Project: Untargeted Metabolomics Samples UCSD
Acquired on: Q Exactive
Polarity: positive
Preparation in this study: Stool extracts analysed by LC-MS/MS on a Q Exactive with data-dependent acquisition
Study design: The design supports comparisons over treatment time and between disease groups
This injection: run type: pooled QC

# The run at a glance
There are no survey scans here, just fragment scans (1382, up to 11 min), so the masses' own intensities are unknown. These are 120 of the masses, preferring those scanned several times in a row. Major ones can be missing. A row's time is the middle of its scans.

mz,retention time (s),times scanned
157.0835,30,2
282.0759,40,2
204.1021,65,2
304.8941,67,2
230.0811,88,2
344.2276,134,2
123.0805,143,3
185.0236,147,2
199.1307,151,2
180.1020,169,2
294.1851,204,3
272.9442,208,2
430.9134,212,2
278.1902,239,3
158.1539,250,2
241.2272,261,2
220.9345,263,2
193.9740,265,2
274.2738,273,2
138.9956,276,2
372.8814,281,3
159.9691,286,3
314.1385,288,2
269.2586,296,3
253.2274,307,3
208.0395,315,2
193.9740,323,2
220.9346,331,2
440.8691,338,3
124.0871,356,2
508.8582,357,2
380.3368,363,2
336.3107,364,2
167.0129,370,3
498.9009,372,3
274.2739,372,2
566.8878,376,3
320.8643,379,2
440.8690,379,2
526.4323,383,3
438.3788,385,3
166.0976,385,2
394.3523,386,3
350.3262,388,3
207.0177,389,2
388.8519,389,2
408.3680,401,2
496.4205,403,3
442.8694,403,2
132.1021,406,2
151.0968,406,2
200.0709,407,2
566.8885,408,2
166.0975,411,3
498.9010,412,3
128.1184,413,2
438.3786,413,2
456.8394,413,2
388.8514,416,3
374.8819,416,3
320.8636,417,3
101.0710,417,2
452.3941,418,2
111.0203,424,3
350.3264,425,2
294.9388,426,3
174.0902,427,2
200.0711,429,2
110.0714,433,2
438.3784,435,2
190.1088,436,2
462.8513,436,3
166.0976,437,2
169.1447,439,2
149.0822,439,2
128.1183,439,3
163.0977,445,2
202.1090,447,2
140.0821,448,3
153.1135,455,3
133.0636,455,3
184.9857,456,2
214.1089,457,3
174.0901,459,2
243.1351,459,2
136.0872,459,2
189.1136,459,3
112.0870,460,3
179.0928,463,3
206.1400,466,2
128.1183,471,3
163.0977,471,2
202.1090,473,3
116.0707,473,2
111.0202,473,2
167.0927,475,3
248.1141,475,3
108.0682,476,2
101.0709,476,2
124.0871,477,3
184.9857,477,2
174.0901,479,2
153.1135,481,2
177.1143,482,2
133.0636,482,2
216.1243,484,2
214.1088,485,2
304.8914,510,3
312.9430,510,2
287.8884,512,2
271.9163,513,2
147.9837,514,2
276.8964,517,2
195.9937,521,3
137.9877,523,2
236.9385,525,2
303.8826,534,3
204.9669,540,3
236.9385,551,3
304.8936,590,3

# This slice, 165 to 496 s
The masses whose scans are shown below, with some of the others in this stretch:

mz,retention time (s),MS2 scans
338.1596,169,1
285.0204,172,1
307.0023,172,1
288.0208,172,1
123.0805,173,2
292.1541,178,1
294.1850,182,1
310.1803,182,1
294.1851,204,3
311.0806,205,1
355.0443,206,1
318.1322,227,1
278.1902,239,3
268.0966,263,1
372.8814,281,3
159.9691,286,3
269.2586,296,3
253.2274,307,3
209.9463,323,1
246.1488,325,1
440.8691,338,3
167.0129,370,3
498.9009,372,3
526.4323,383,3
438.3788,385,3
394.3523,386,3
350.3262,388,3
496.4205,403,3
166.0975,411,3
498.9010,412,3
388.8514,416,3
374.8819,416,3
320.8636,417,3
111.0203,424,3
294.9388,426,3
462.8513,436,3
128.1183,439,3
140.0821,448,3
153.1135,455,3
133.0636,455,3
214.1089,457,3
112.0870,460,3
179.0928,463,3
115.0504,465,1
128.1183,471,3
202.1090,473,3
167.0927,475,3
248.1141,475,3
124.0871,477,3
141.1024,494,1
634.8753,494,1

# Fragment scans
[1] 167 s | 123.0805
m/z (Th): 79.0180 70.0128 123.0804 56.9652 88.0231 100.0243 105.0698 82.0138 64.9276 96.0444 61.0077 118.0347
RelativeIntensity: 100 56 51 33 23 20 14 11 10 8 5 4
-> Ion C8H11O+, likely [M+H]+ of C8H10O; structure open.

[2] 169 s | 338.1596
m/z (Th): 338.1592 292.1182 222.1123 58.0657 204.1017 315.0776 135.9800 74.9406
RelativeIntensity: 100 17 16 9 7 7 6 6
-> Best ion formula, uncertain: C17H24NO6+. Estimated probability 0.69.
Candidates for C17H23NO6 [M+H]+, with the chance of each:
CCOC(=O)C1=C(C)NC(C)=C(C(=O)OCC)C1C1=COCCO1 20%
ethyl 4-ethyl-4-(4-methoxy-3-nitrophenyl)-3-oxohexanoate, CCOC(=O)CC(=O)C(CC)(CC)c1ccc(OC)c([N+](=O)[O-])c1 3%
not listed 77%
Fragment ions:
338.1592: C17H24NO6+ (precursor)
292.1182: C15H18NO5+ (C2H6O lost)
222.1123: C12H16NO3+
204.1017: C12H14NO2+
58.0657: C3H8N+

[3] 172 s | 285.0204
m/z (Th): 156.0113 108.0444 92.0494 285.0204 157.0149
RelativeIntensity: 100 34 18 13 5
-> Sulfachloropyridazine, C10H9ClN4O2S, [M+H]+, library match (level 2). SMILES Nc1ccc(S(=O)(=O)Nc2ccc(Cl)nn2)cc1 Alternative with the same formula: Sulfaclozine (Nc1ccc(S(=O)(=O)Nc2cncc(Cl)n2)cc1).
Fragment ions:
285.0204: C10H10ClN4O2S+ (precursor)
156.0113: C6H6NO2S+
108.0444: C6H6NO+
92.0494: C6H6N+

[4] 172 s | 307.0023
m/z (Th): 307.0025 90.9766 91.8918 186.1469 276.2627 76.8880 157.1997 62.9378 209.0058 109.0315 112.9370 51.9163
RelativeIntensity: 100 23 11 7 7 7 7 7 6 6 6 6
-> Appears at about the same time as scan 3, and together they fit one molecule, C10H9ClN4O2S, as [M+H]+ there and [M+Na]+ here. The ion is then C10H9ClN4NaO2S+.

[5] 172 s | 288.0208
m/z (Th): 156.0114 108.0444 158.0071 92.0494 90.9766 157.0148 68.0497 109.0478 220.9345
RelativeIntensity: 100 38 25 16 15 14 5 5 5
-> [M+H]+ of C10H10ClN3O3S; best candidate, uncertain: Cc1onc(NS(=O)(=O)c2ccc(N)cc2)c1Cl. Estimated probability 0.67.
Candidates for C10H10ClN3O3S [M+H]+, with the chance of each:
Cc1onc(NS(=O)(=O)c2ccc(N)cc2)c1Cl 67%
not listed 33%
Fragment ions:
156.0114: C6H6NO2S+
108.0444: C6H6NO+
92.0494: C6H6N+
68.0497: C4H6N+

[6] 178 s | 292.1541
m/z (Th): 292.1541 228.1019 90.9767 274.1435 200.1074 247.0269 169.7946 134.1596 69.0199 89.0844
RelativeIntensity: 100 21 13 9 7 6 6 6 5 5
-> Best ion formula, uncertain: C16H22NO4+. Estimated probability 0.87.
Candidates for C16H21NO4 [M+H]+, with the chance of each:
COC1OC(OC)C2C(c3c(C)cc(C)cc3C)=NOC12 20%
CCOC(=O)CC1=C(O)c2c(C)cccc2N(CC)C1O 4%
CCOC(=O)CC1=C(O)c2ccc(C)cc2N(CC)C1O 3%
not listed 73%
Fragment ions:
292.1541: C16H22NO4+ (precursor)
274.1435: C16H20NO3+ (H2O lost)
228.1019: C14H14NO2+
200.1074: C13H14NO+ (C3H8O3 lost)

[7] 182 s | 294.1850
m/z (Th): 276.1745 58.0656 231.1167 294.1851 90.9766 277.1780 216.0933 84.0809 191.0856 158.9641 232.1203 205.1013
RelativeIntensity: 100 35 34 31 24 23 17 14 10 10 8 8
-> Likely E-10-Hydroxyamitriptyline, CN(C)CCC=C1c2ccccc2CC(O)c2ccccc21 (C20H23NO, [M+H]+). Estimated probability 0.72.
Candidates for C20H23NO [M+H]+, with the chance of each:
E-10-Hydroxyamitriptyline, CN(C)CCC=C1c2ccccc2CC(O)c2ccccc21 72%
CN(C)CCCC1(O)c2ccccc2C=Cc2ccccc21 5%
not listed 23%
Fragment ions:
294.1851: C20H24NO+ (precursor)
276.1745: C20H22N+ (H2O lost)
231.1167: C18H15+
216.0933: C17H12+•
205.1013: C16H13+ (C4H11NO lost)
191.0856: C15H11+
84.0809: C5H10N+
58.0656: C3H8N+ dimethyliminium

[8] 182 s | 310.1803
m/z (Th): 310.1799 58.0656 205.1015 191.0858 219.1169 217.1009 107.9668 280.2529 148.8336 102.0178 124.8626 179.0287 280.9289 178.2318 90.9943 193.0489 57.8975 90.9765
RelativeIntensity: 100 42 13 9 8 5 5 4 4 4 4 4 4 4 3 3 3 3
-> Ion formula C20H24NO2+; adduct and structure open. A better scan would help confirm this. Estimated probability 0.97.
Fragment ions:
310.1799: C20H24NO2+ (precursor)
219.1169: C17H15+ (C3H9NO2 lost)
217.1009: C17H13+
205.1015: C16H13+
191.0858: C15H11+
58.0656: C3H8N+

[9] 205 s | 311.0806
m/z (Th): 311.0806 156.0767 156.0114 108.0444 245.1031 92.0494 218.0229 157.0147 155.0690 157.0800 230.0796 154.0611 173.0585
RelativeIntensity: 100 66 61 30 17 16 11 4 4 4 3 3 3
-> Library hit: Sulfadimethoxine; C12H14N4O4S; [M+H]+; O(C)c1nc(NS(=O)(=O)c2ccc(N)cc2)cc(OC)n1. Ambiguous: Sulfadoxine (COc1ncnc(NS(=O)(=O)c2ccc(N)cc2)c1OC) fits too.
Fragment ions:
311.0806: C12H15N4O4S+ (precursor)
245.1031: C12H13N4O2+ (H2O2S lost)
218.0229: C6H8N3O4S+ (C6H7N lost)
156.0767: C6H10N3O2+
156.0114: C6H6NO2S+
154.0611: C6H8N3O2+
108.0444: C6H6NO+
92.0494: C6H6N+

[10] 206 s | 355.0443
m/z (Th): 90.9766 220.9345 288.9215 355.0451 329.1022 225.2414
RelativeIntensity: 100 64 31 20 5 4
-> Comes out with scan 9, and the two masses fit one molecule, C12H14N4O4S, as [M+H]+ there and [M+2Na-H]+ here. Going by this scan only: Reads as inorganic or metal-containing ion. Estimated probability 0.80.

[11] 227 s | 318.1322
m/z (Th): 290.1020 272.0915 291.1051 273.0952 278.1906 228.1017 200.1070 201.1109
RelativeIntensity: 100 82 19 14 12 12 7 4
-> Ion C17H20NO5+, likely [M+H]+ of C17H19NO5; structure open. Estimated probability 0.86.
Fragment ions:
290.1020: C15H16NO5+ (C2H4 lost)
272.0915: C15H14NO4+ (C2H6O lost)
228.1017: C14H14NO2+ (C3H6O3 lost)
200.1070: C13H14NO+

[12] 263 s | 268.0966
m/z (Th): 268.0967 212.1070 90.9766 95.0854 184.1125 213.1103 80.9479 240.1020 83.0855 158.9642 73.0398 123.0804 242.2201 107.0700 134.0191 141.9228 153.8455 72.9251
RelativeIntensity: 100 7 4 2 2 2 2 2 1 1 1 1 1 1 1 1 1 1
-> Ion formula C16H14NO3+; adduct and structure open.

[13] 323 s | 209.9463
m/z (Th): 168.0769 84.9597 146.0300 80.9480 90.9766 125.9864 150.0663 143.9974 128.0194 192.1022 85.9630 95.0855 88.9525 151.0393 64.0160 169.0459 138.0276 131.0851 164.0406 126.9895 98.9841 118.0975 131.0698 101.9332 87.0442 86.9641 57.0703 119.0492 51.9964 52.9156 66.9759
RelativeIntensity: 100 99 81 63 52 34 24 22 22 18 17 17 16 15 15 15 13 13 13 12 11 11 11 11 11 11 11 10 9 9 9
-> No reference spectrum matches. No confident formula.

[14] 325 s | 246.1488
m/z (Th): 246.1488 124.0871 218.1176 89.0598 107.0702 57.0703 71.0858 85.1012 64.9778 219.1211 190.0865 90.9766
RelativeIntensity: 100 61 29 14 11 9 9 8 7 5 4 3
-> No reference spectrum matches. No confident formula. Mass differences fit C2H4 to 218.1176. Small ions: 124.0871 C6H10N3+, 89.0598 C4H9O2+, 85.1012 C6H13+, 71.0858 C5H11+, 57.0703 C4H9+. Possible markers: 89.0598 (polyethylene glycol unit).

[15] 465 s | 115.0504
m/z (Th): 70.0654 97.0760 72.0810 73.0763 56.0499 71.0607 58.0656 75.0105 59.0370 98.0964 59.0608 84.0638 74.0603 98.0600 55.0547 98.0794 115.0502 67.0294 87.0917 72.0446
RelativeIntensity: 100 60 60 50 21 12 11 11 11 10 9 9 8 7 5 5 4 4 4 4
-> Best ion formula, uncertain: C4H7N2O2+. The call may need more than this one scan. Much of the strong signal is not assigned to this ion.

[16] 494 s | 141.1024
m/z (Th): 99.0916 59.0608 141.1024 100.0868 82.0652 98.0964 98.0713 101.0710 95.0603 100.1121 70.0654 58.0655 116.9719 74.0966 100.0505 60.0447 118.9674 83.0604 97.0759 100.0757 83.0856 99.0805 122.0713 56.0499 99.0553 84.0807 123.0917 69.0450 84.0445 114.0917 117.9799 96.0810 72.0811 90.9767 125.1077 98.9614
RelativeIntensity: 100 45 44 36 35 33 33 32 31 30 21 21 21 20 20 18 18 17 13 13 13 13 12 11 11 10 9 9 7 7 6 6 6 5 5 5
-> Ion C7H13N2O+, likely [M+H]+ of C7H12N2O; structure open. Estimated probability 0.83.
Fragment ions:
141.1024: C7H13N2O+ (precursor)
123.0917: C7H11N2+ (H2O lost)
114.0917: C6H12NO+ (HCN lost)
101.0710: C4H9N2O+ (C3H4 lost)
100.0757: C5H10NO+ (C2H3N lost)
99.0916: C5H11N2+ (C2H2O lost)
99.0805: C6H11O+ (CH2N2 lost)
99.0553: C4H7N2O+ (C3H6 lost)
98.0964: C6H12N+ (HNCO lost)
97.0759: C5H9N2+ (C2H4O lost)
96.0810: C6H10N+ (CH3NO lost)
95.0603: C5H7N2+ (C2H6O lost)
84.0807: C5H10N+ (C2H3NO lost)
84.0445: C4H6NO+ (C3H7N lost)
83.0856: C6H11+ (CH2N2O lost)
83.0604: C4H7N2+ (C3H6O lost)
82.0652: C5H8N+ (C2H5NO lost)
74.0966: C4H12N+ (C3HNO lost)
72.0811: C4H10N+ (C3H3NO lost)
70.0654: C4H8N+ (C3H5NO lost)
69.0450: C3H5N2+ (C4H8O lost)
60.0447: C2H6NO+ (C5H7N lost)
59.0608: C2H7N2+ (C5H6O lost)
58.0655: C3H8N+ (C4H5NO lost)
56.0499: C3H6N+ (C4H7NO lost)

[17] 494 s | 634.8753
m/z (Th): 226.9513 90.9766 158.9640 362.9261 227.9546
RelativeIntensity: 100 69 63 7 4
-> Reads as salt cluster ion. Estimated probability 0.80.

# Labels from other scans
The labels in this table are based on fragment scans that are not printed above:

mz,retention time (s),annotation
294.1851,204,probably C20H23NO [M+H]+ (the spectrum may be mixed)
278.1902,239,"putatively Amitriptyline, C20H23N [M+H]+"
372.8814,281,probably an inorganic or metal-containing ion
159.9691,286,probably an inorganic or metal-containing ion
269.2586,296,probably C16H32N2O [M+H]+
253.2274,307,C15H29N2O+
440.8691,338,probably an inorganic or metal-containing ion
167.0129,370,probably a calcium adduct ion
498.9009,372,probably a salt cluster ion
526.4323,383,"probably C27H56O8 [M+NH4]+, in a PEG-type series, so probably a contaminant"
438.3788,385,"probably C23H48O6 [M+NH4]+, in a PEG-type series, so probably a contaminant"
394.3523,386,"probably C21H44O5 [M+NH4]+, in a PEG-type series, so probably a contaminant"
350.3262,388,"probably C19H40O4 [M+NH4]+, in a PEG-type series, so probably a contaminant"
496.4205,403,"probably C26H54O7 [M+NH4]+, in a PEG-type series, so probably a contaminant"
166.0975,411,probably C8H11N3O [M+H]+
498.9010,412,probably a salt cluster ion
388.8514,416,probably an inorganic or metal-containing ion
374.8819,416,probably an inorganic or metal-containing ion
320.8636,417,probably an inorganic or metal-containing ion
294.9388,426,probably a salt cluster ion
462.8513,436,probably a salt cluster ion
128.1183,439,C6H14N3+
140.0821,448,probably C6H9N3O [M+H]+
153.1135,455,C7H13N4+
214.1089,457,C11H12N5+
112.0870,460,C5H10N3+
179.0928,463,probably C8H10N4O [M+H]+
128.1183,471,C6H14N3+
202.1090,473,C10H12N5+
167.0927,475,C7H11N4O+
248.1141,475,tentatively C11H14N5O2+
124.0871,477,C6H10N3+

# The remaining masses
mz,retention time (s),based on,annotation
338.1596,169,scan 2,tentatively C17H24NO6+
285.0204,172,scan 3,"putatively Sulfachloropyridazine or an isomer, C10H9ClN4O2S [M+H]+, often an added standard"
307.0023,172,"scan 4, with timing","probably [M+Na]+ of the molecule that gives 285.0204 (putatively Sulfachloropyridazine or an isomer), often an added standard"
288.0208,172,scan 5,"tentatively Cc1onc(NS(=O)(=O)c2ccc(N)cc2)c1Cl, C10H10ClN3O3S [M+H]+, often an added standard"
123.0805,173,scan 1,probably C8H10O [M+H]+
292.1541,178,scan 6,tentatively C16H22NO4+
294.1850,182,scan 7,"likely E-10-Hydroxyamitriptyline, C20H23NO [M+H]+"
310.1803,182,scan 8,probably C20H24NO2+
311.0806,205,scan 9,"putatively Sulfadimethoxine or an isomer, C12H14N4O4S [M+H]+, often an added standard"
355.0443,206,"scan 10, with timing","probably [M+2Na-H]+ of the molecule that gives 311.0806 (putatively Sulfadimethoxine or an isomer), often an added standard"
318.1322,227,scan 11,probably C17H19NO5 [M+H]+
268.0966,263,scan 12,probably C16H14NO3+
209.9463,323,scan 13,unassigned
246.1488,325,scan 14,unassigned
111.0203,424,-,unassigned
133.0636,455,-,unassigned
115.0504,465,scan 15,tentatively C4H7N2O2+ (the spectrum may be mixed)
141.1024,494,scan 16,probably C7H12N2O [M+H]+
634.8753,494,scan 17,probably a salt cluster ion

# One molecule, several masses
- At 172 s, 2 masses probably come from one molecule, putatively Sulfachloropyridazine or an isomer (C10H9ClN4O2S), often an added standard: 285.0204 [M+H]+ and 307.0023 [M+Na]+.
- At 205 s, 2 masses probably come from one molecule, putatively Sulfadimethoxine or an isomer (C12H14N4O4S), often an added standard: 311.0806 [M+H]+ and 355.0443 [M+2Na-H]+.